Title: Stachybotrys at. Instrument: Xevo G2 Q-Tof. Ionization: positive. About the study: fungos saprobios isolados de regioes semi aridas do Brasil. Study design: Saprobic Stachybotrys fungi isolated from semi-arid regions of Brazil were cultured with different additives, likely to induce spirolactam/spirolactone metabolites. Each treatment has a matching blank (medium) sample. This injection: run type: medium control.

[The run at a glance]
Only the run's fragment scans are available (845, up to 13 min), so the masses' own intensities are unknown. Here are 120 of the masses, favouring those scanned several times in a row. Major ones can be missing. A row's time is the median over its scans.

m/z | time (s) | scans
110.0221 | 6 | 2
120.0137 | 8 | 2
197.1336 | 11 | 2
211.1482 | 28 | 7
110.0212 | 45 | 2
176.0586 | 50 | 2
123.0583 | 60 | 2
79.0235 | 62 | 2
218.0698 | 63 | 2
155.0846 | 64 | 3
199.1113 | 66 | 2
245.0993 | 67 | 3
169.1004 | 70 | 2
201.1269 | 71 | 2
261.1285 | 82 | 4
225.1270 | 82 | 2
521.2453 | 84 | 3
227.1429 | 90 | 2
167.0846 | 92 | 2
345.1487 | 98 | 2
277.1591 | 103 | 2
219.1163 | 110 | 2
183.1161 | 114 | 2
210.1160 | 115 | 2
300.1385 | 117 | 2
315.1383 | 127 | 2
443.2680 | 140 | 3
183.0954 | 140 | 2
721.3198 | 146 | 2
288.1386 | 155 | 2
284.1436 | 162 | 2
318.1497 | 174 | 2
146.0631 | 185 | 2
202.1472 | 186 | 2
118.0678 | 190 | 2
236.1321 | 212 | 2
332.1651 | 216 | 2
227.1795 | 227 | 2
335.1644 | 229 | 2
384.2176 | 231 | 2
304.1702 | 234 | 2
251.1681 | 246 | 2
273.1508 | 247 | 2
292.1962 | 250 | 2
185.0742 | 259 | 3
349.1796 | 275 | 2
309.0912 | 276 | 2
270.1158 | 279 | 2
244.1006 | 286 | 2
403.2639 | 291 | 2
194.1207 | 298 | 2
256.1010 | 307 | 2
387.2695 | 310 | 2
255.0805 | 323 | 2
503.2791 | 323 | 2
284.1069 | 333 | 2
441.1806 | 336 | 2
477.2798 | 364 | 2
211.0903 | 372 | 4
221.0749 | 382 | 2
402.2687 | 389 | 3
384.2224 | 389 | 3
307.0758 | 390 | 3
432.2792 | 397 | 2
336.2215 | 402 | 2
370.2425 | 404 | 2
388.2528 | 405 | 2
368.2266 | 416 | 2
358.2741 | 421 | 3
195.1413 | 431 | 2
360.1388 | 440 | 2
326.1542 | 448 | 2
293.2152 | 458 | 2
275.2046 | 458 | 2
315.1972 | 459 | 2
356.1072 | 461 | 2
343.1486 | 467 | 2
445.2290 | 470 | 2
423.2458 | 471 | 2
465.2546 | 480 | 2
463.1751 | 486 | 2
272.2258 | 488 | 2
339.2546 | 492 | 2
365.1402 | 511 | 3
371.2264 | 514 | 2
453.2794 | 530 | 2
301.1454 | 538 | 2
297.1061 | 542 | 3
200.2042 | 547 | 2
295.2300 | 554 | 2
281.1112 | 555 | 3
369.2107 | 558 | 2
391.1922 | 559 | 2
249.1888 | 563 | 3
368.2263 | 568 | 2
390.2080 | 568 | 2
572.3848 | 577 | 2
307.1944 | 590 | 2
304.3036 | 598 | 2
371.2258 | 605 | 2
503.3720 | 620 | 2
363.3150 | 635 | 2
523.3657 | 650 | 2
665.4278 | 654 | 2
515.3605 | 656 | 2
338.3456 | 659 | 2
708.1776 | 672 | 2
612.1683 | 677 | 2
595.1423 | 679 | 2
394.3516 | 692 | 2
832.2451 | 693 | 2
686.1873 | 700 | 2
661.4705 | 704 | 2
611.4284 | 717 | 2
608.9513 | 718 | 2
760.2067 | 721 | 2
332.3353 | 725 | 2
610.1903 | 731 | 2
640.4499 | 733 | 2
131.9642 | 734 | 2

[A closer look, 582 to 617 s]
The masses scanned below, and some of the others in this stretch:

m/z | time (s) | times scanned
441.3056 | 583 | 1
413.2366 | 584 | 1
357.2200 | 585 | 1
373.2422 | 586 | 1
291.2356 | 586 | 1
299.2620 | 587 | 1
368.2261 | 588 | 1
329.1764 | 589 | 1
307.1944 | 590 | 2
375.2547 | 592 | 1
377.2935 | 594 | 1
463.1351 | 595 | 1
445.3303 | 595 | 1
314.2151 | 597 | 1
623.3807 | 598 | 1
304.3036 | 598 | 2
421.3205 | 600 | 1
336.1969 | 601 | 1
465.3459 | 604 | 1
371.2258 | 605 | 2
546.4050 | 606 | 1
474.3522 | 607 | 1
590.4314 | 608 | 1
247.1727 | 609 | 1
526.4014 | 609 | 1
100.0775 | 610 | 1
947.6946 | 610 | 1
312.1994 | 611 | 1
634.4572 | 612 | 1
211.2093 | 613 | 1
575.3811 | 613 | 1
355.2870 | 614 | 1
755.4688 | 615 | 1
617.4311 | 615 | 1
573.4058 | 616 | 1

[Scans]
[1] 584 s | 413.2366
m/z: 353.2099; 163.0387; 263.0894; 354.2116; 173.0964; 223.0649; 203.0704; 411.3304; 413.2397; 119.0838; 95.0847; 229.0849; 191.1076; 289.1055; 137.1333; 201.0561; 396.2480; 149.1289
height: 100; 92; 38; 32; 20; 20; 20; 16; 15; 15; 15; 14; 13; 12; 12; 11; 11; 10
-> The ion is C25H33O5+.
Fragment ions: 353.2099: C23H29O3+ loss of C2H4O2 | 289.1055: C16H17O5+ | 263.0894: C14H15O5+ | 229.0849: C14H13O3+ | 203.0704: C12H11O3+ | 191.1076: C12H15O2+ | 173.0964: C12H13O+ | 163.0387: C9H7O3+ | 137.1333: C10H17+ | 95.0847: C7H11+

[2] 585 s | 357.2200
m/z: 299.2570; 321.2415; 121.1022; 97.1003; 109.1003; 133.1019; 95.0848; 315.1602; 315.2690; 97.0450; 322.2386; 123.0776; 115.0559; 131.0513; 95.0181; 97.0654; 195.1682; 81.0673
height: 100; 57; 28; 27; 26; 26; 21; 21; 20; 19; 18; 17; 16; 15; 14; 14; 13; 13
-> By mass alone: 133.1019 C10H13+, 109.1003 C8H13+, 97.1003 C7H13+, 97.0654 C6H9O+, 95.0848 C7H11+.

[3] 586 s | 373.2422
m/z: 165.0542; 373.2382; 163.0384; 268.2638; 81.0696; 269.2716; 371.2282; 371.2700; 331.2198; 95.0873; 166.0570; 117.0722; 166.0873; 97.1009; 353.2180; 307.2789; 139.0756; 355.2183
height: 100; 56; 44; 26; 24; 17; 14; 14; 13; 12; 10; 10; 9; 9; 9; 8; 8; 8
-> C23H33O4+; most likely C23H32O4 as [M+H]+. No structure assigned.
Fragment ions: 373.2382: C23H33O4+ precursor | 165.0542: C9H9O3+ | 163.0384: C9H7O3+ | 139.0756: C8H11O2+ | 97.1009: C7H13+ | 81.0696: C6H9+
Candidates for C23H32O4 [M+H]+, with the chance of each: LL-Z1272.Episilon, CC(=CCc1c(O)cc(C)c(C=O)c1O)CCC1(C)C(C)CCC(=O)C1C 0.14 | something else 0.86

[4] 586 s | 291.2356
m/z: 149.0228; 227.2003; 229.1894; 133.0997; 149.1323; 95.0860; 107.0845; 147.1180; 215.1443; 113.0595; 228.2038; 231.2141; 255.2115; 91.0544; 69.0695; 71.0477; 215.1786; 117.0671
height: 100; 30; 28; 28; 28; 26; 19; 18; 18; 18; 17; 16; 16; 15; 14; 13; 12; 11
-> Tentative composition C19H31O2+.

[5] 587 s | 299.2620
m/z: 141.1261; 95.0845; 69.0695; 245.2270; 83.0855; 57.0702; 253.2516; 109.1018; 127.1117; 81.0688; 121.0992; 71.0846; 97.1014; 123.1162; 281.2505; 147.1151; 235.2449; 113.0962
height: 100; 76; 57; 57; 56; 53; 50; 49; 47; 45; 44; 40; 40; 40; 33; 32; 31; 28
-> [M+H]+ of C18H34O3; best candidate, uncertain: 10-Oxooctadecanoic acid, CCCCCCCCC(=O)CCCCCCCCC(=O)O. Likely class: Fatty Acyls.
Fragment ions: 253.2516: C17H33O+ loss of CH2O2 | 245.2270: C18H29+ loss of 3 H2O | 141.1261: C9H17O+ | 127.1117: C8H15O+ | 123.1162: C9H15+ | 113.0962: C7H13O+ | 109.1018: C8H13+ | 97.1014: C7H13+ | 95.0845: C7H11+ | 83.0855: C6H11+ | 81.0688: C6H9+ | 71.0846: C5H11+ | 69.0695: C5H9+ | 57.0702: C4H9+
Candidates for C18H34O3 [M+H]+, with the chance of each: 10-Oxooctadecanoic acid, CCCCCCCCC(=O)CCCCCCCCC(=O)O 0.61 | something else 0.39

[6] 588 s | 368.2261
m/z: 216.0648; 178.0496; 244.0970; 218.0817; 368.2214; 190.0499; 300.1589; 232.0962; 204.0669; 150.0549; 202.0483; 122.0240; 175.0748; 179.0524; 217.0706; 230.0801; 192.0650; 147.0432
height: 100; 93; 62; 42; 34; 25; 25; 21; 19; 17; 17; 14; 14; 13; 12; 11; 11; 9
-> The ion is C23H30NO3+. Likely class: Isoindoles and derivatives.
Fragment ions: 368.2214: C23H30NO3+ precursor | 300.1589: C18H22NO3+ loss of C5H8 | 244.0970: C14H14NO3+ | 232.0962: C13H14NO3+ | 230.0801: C13H12NO3+ | 218.0817: C12H12NO3+ | 216.0648: C12H10NO3+ | 202.0483: C11H8NO3+ | 192.0650: C10H10NO3+ | 190.0499: C10H8NO3+ | 178.0496: C9H8NO3+ | 175.0748: C11H11O2+ | 150.0549: C8H8NO2+ | 147.0432: C9H7O2+ | 122.0240: C6H4NO2+

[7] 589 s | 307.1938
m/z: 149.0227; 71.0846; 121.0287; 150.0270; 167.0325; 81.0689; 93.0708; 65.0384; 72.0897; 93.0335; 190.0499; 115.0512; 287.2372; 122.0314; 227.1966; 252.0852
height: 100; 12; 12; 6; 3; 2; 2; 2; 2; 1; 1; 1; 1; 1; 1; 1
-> C18H27O4+; most likely C18H26O4 as [M+H]+. No structure assigned. Likely class: Benzene and substituted derivatives.
Fragment ions: 149.0227: C8H5O3+ | 121.0287: C7H5O2+ | 71.0846: C5H11+
Candidates for C18H26O4 [M+H]+, with the chance of each: Dipentyl phthalate, CCCCCOC(=O)c1ccccc1C(=O)OCCCCC 0.29 | something else 0.71

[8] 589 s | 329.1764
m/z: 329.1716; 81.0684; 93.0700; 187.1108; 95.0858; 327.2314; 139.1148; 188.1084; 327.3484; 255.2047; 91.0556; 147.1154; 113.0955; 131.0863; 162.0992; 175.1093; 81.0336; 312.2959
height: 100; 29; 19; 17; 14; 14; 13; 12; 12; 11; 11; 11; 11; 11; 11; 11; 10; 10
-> Appears at about the same time as scan 7, and the two masses fit one molecule, C18H26O4, as [M+H]+ there and [M+Na]+ here. The ion is then C18H26NaO4+.

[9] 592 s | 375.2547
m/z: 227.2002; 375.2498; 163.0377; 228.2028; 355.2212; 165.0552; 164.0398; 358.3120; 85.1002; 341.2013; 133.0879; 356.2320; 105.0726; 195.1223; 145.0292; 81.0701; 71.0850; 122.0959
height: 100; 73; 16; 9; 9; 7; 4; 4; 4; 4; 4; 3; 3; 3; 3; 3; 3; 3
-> Tentative composition C23H35O4+. This scan alone may not settle the call.
Fragment ions: 375.2498: C23H35O4+ precursor | 227.2002: C14H27O2+ | 165.0552: C9H9O3+ | 163.0377: C9H7O3+

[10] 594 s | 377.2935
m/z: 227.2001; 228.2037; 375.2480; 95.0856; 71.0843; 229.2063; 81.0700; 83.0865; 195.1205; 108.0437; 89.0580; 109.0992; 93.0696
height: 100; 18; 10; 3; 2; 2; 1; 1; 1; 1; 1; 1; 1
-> C20H41O6+; most likely C20H40O6 as [M+H]+. No structure assigned. Likely class: Fatty Acyls.
Fragment ions: 227.2001: C14H27O2+
Candidates for C20H40O6 [M+H]+, with the chance of each: 2-[2-[2-(2-hydroxyethoxy)ethoxy]ethoxy]ethyl dodecanoate, CCCCCCCCCCCC(=O)OCCOCCOCCOCCO 0.48 | something else 0.52

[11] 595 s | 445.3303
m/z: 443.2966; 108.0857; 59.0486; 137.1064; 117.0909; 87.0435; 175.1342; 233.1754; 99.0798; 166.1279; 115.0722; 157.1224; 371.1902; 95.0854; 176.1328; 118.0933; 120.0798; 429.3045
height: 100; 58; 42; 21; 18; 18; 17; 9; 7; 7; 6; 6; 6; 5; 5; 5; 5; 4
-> By mass alone: 157.1224 C9H17O2+, 137.1064 C8H13N2+, 95.0854 C7H11+, 87.0435 C4H7O2+, 59.0486 C3H7O+.

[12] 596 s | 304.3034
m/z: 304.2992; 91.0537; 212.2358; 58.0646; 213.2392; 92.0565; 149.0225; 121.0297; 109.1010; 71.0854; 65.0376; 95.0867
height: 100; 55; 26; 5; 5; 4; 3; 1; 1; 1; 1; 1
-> [M]+ of C21H38N: Benzododecinium, CCCCCCCCCCCC[N+](C)(C)Cc1ccccc1, or an isomer much like it. Likely class: Benzene and substituted derivatives.
Fragment ions: 304.2992: C21H38N+ precursor | 212.2358: C14H30N+ loss of C7H8 | 91.0537: C7H7+ | 58.0646: C3H8N+

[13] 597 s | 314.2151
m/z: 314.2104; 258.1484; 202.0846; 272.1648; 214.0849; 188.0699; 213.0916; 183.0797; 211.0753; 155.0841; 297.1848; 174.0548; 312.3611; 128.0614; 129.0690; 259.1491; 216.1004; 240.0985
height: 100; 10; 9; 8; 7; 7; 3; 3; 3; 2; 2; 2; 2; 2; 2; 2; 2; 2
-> Tentative composition C20H28NO2+.
Fragment ions: 314.2104: C20H28NO2+ precursor | 297.1848: C20H25O2+ loss of NH3 | 272.1648: C17H22NO2+ loss of C3H6 | 258.1484: C16H20NO2+ loss of C4H8 | 216.1004: C13H14NO2+ loss of C7H14 | 214.0849: C13H12NO2+ | 213.0916: C14H13O2+ | 202.0846: C12H12NO2+ | 188.0699: C11H10NO2+ | 183.0797: C13H11O+ | 174.0548: C10H8NO2+ | 155.0841: C12H11+ | 129.0690: C10H9+ | 128.0614: C10H8+•

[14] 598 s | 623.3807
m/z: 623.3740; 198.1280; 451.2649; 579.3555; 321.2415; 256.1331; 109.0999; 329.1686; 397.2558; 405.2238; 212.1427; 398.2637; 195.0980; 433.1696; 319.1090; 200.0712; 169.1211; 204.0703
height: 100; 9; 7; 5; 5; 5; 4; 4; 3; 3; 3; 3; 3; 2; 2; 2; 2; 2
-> Unknown.

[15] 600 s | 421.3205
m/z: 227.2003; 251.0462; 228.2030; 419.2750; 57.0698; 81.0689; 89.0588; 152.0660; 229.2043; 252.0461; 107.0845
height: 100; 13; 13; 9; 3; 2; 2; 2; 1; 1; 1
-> C22H45O7+; most likely C22H44O7 as [M+H]+. No structure assigned. This scan alone may not settle the call.
Fragment ions: 227.2003: C14H27O2+
Candidates for C22H44O7 [M+H]+, with the chance of each: CCCCCCCCCCCC(=O)OCCOCCOCCOCCOCCO 0.27 | something else 0.73

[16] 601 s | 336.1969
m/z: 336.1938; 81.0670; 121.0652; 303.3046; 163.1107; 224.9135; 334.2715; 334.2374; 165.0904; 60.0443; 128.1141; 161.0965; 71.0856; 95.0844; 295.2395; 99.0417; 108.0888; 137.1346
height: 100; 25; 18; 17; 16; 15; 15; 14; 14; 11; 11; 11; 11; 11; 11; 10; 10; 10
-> Tentative composition C20H27NNaO2+. Another ion of the same compound would help confirm this.

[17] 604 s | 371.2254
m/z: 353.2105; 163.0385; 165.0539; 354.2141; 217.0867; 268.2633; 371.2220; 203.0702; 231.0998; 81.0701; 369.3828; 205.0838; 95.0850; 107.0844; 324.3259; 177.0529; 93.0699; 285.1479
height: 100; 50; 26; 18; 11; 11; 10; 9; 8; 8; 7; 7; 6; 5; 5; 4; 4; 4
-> The ion is C23H31O4+.
Fragment ions: 371.2220: C23H31O4+ precursor | 353.2105: C23H29O3+ loss of H2O | 231.0998: C14H15O3+ | 217.0867: C13H13O3+ | 203.0702: C12H11O3+ | 165.0539: C9H9O3+ | 163.0385: C9H7O3+ | 107.0844: C8H11+ | 95.0850: C7H11+ | 93.0699: C7H9+ | 81.0701: C6H9+
Candidates, with the chance of each: Daurichromenic acid, CC(C)=CCCC(C)=CCCC1(C)C=Cc2c(cc(C)c(C(=O)O)c2O)O1 as [M+H]+ 0.10 | CC(C)=CCCC(C)=CCCC1(C)Oc2c(C=O)c(CO)cc(O)c2CC1O as [M+H-H2O]+ 0.10 | something else 0.80

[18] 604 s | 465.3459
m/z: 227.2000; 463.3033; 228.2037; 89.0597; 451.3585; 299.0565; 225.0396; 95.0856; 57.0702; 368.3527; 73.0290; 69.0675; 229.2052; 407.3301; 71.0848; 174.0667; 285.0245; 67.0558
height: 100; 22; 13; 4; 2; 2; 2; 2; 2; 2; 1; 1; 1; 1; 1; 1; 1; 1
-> Formula candidates: C24H49O8+ 0.34.

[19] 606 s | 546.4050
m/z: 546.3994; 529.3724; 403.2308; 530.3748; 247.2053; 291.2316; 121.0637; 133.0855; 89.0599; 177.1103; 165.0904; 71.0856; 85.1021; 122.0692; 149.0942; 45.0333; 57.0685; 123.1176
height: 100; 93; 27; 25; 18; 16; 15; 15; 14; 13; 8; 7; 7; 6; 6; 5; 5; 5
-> Tentative composition C29H56NO8+.
Fragment ions: 546.3994: C29H56NO8+ precursor | 529.3724: C29H53O8+ loss of NH3 | 403.2308: C20H35O8+ | 291.2316: C19H31O2+ | 247.2053: C17H27O+ | 165.0904: C10H13O2+ | 123.1176: C9H15+ | 121.0637: C8H9O+ | 85.1021: C6H13+ | 71.0856: C5H11+ | 45.0333: C2H5O+

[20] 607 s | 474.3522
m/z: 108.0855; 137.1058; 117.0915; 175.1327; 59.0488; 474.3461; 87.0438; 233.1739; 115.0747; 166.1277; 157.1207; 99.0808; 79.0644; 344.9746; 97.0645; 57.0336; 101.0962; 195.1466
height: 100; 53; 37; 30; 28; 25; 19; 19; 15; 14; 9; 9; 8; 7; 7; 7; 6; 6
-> By mass alone: 117.0915 C6H13O2+, 99.0808 C6H11O+, 87.0438 C4H7O2+, 59.0488 C3H7O+, 57.0336 C3H5O+.

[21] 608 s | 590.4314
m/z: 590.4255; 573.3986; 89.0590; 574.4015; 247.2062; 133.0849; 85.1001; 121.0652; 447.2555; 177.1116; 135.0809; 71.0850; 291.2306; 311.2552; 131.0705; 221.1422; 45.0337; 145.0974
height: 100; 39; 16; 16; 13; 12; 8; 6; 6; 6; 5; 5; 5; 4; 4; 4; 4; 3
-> C31H60NO9+; most likely C31H56O9 as [M+NH4]+. No structure assigned.
Fragment ions: 590.4255: C31H60NO9+ precursor | 573.3986: C31H57O9+ loss of NH3 | 447.2555: C22H39O9+ | 311.2552: C19H35O3+ | 291.2306: C19H31O2+ | 247.2062: C17H27O+ | 135.0809: C9H11O+ | 131.0705: C6H11O3+ | 121.0652: C8H9O+ | 85.1001: C6H13+ | 71.0850: C5H11+ | 45.0337: C2H5O+
Candidates for C31H56O9 [M+NH4]+, with the chance of each: CCCCCCC(C)(C)c1ccc(OCCOCCOCCOCCOCCOCCOCCOCCO)cc1 0.19 | CCCCCCCCCc1ccc(OCCOCCOCCOCCOCCOCCOCCOCCO)cc1 0.18 | something else 0.63

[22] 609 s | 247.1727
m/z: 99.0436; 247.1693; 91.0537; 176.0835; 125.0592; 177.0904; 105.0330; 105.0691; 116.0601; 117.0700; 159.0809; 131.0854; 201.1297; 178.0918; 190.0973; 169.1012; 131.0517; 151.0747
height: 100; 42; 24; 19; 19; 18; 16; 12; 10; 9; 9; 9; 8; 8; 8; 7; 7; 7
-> Tentative composition C16H23O2+.
Fragment ions: 247.1693: C16H23O2+ precursor | 177.0904: C11H13O2+ loss of C5H10 | 176.0835: C11H12O2+• | 169.1012: C13H13+ | 159.0809: C11H11O+ loss of C5H12O | 151.0747: C9H11O2+ loss of C7H12 | 131.0854: C10H11+ | 125.0592: C7H9O2+ | 117.0700: C9H9+ | 105.0691: C8H9+ | 105.0330: C7H5O+ | 99.0436: C5H7O2+ | 91.0537: C7H7+

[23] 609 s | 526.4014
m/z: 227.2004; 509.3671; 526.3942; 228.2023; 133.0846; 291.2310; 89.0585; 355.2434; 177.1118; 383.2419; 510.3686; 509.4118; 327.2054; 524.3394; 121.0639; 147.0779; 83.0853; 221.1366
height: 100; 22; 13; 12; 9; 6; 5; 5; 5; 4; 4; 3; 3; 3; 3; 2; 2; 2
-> [M+NH4]+ of C26H52O9; a weak lead is CCCCCCCCCCCC(=O)OCCOCCOCCOCCOCCOCCOCCO or something close to it. Likely class: Fatty Acyls.
Fragment ions: 526.3942: C26H56NO9+ precursor | 509.3671: C26H53O9+ loss of NH3 | 227.2004: C14H27O2+ | 177.1118: C8H17O4+ | 133.0846: C6H13O3+ | 89.0585: C4H9O2+

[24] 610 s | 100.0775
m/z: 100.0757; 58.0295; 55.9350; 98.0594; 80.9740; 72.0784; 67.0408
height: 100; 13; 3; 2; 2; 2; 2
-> Precursor loses C3H6 to 58.0295. By mass alone: 58.0295 C2H4NO+.

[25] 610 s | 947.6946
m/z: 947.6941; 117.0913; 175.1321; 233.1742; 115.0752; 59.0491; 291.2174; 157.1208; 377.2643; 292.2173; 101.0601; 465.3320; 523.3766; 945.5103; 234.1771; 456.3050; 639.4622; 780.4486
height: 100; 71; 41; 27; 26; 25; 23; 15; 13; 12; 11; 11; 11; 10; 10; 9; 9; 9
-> By mass alone: 117.0913 C6H13O2+, 101.0601 C5H9O2+, 59.0491 C3H7O+.

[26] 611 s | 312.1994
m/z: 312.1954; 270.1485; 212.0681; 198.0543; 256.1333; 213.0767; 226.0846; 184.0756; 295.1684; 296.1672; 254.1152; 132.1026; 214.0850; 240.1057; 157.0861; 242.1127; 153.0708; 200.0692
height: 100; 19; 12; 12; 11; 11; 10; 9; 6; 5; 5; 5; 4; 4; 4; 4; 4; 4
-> Precursor loses NH3 to 295.1684, C3H6 to 270.1485, C4H8 to 256.1333. By mass alone: 132.1026 C6H14NO2+.

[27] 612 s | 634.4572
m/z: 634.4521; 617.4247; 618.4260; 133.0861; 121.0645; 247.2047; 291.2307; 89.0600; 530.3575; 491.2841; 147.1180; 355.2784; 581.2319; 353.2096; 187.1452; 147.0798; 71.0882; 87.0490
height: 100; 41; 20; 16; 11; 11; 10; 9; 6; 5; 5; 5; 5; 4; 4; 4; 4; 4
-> [M+NH4]+ of C33H60O10; best candidate, uncertain: Nonoxynol-9, CCCCCCCCCc1ccc(OCCOCCOCCOCCOCCOCCOCCOCCOCCO)cc1.
Fragment ions: 634.4521: C33H64NO10+ precursor | 617.4247: C33H61O10+ loss of NH3 | 530.3575: C32H50O6+• | 491.2841: C24H43O10+ | 291.2307: C19H31O2+ | 247.2047: C17H27O+ | 147.0798: C10H11O+ | 133.0861: C6H13O3+ | 121.0645: C8H9O+ | 89.0600: C4H9O2+
Candidates for C33H60O10 [M+NH4]+, with the chance of each: Nonoxynol-9, CCCCCCCCCc1ccc(OCCOCCOCCOCCOCCOCCOCCOCCOCCO)cc1 0.58 | something else 0.42

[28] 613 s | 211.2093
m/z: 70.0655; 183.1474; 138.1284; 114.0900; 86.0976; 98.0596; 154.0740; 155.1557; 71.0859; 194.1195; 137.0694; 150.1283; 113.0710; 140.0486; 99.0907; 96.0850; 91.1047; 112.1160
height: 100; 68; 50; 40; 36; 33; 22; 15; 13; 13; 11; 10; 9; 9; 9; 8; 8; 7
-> Unassigned.

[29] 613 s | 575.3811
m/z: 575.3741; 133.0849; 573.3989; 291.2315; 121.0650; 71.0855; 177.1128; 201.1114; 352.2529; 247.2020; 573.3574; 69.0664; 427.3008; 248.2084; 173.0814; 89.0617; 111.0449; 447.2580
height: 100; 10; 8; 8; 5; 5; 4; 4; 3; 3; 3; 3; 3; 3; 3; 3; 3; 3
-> By mass alone: 121.0650 C8H9O+, 111.0449 C6H7O2+, 71.0855 C5H11+.

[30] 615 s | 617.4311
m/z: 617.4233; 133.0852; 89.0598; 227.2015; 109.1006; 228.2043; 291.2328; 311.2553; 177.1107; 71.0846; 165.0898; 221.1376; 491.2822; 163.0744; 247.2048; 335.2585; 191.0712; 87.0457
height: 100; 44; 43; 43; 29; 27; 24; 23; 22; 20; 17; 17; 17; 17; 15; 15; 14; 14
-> Comes out with scan 27, and the two masses fit one molecule, C33H60O10, as [M+NH4]+ there and [M+H]+ here. Likely Nonoxynol-9, CCCCCCCCCc1ccc(OCCOCCOCCOCCOCCOCCOCCOCCOCCO)cc1 (C33H60O10, [M+H]+).
Fragment ions: 617.4233: C33H61O10+ precursor | 491.2822: C24H43O10+ (piece *c1ccc(OCCOCCOCCOCCOCCOCCOCCOCCOCCO)cc1) | 335.2585: C21H35O3+ (piece *CCOCCOCCOc1ccc(CCCCCCCCC)cc1) | 311.2553: C19H35O3+ | 291.2328: C19H31O2+ (piece *CCOCCOc1ccc(CCCCCCCCC)cc1) | 247.2048: C17H27O+ (piece *CCOc1ccc(CCCCCCCCC)cc1) | 227.2015: C14H27O2+ | 221.1376: C10H21O5+ (piece *CCOCCOCCOCCOCCO) | 191.0712: C11H11O3+ | 177.1107: C8H17O4+ (piece *CCOCCOCCOCCO) | 165.0898: C10H13O2+ | 163.0744: C10H11O2+ | 133.0852: C6H13O3+ (piece *CCOCCOCCO) | 109.1006: C8H13+ | 89.0598: C4H9O2+ (piece *CCOCCO) | 71.0846: C5H11+ (piece *CCCCC)
Candidates for C33H60O10 [M+H]+, with the chance of each: Nonoxynol-9, CCCCCCCCCc1ccc(OCCOCCOCCOCCOCCOCCOCCOCCOCCO)cc1 0.78 | CCC(C)CCC(CC)c1ccc(OCCOCCOCCOCCOCCOCCOCCOCCOCCO)cc1 0.05 | CCCCCCCCCc1ccccc1OCCOCCOCCOCCOCCOCCOCCOCCOCCO 0.03 | something else 0.14

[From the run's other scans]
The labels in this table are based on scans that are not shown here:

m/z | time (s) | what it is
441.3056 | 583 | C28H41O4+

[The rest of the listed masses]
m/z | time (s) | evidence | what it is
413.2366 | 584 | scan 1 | C25H33O5+
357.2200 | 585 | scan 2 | unknown
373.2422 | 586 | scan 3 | probably C23H32O4 [M+H]+
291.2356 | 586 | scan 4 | tentatively C19H31O2+
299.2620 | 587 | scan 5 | tentatively 10-Oxooctadecanoic acid, C18H34O3 [M+H]+
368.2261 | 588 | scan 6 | C23H30NO3+
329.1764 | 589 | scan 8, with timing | probably [M+Na]+ of the molecule that gives 307.1944 (C18H26O4)
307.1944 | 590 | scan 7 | probably C18H26O4 [M+H]+
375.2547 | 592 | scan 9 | tentatively C23H35O4+
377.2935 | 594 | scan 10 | probably C20H40O6 [M+H]+
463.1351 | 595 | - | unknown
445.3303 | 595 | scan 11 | unknown
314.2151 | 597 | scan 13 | tentatively C20H28NO2+
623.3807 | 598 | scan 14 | unknown
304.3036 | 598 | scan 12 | Benzododecinium or an isomer, C21H38N [M]+, usually a lab contaminant
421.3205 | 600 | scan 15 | probably C22H44O7 [M+H]+
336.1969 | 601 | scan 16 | tentatively C20H27NNaO2+
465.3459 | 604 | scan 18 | unknown
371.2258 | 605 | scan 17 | C23H31O4+
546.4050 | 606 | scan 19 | tentatively C29H56NO8+, in a PEG-type series, so probably a contaminant
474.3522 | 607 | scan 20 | unknown
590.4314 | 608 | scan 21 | probably C31H56O9 [M+NH4]+, in a PEG-type series, so probably a contaminant
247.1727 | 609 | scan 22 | tentatively C16H23O2+
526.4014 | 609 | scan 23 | tentatively CCCCCCCCCCCC(=O)OCCOCCOCCOCCOCCOCCOCCO or an isomer, C26H52O9 [M+NH4]+, usually a lab contaminant
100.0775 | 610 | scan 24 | unknown
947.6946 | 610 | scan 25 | unknown
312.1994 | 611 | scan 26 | unknown
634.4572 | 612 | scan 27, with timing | probably [M+NH4]+ of the molecule that gives 617.4311 (likely Nonoxynol-9), usually a lab contaminant
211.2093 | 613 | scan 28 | unknown
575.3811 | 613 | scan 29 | unknown
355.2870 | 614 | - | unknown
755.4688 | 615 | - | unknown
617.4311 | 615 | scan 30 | likely Nonoxynol-9, C33H60O10 [M+H]+, usually a lab contaminant
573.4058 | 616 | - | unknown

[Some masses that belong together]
- At 590 s, 2 masses probably come from one molecule, C18H26O4: 307.1944 [M+H]+ and 329.1764 [M+Na]+.
- At 615 s, 2 masses probably come from one molecule, likely Nonoxynol-9 (C33H60O10), usually a lab contaminant: 617.4311 [M+H]+ and 634.4572 [M+NH4]+.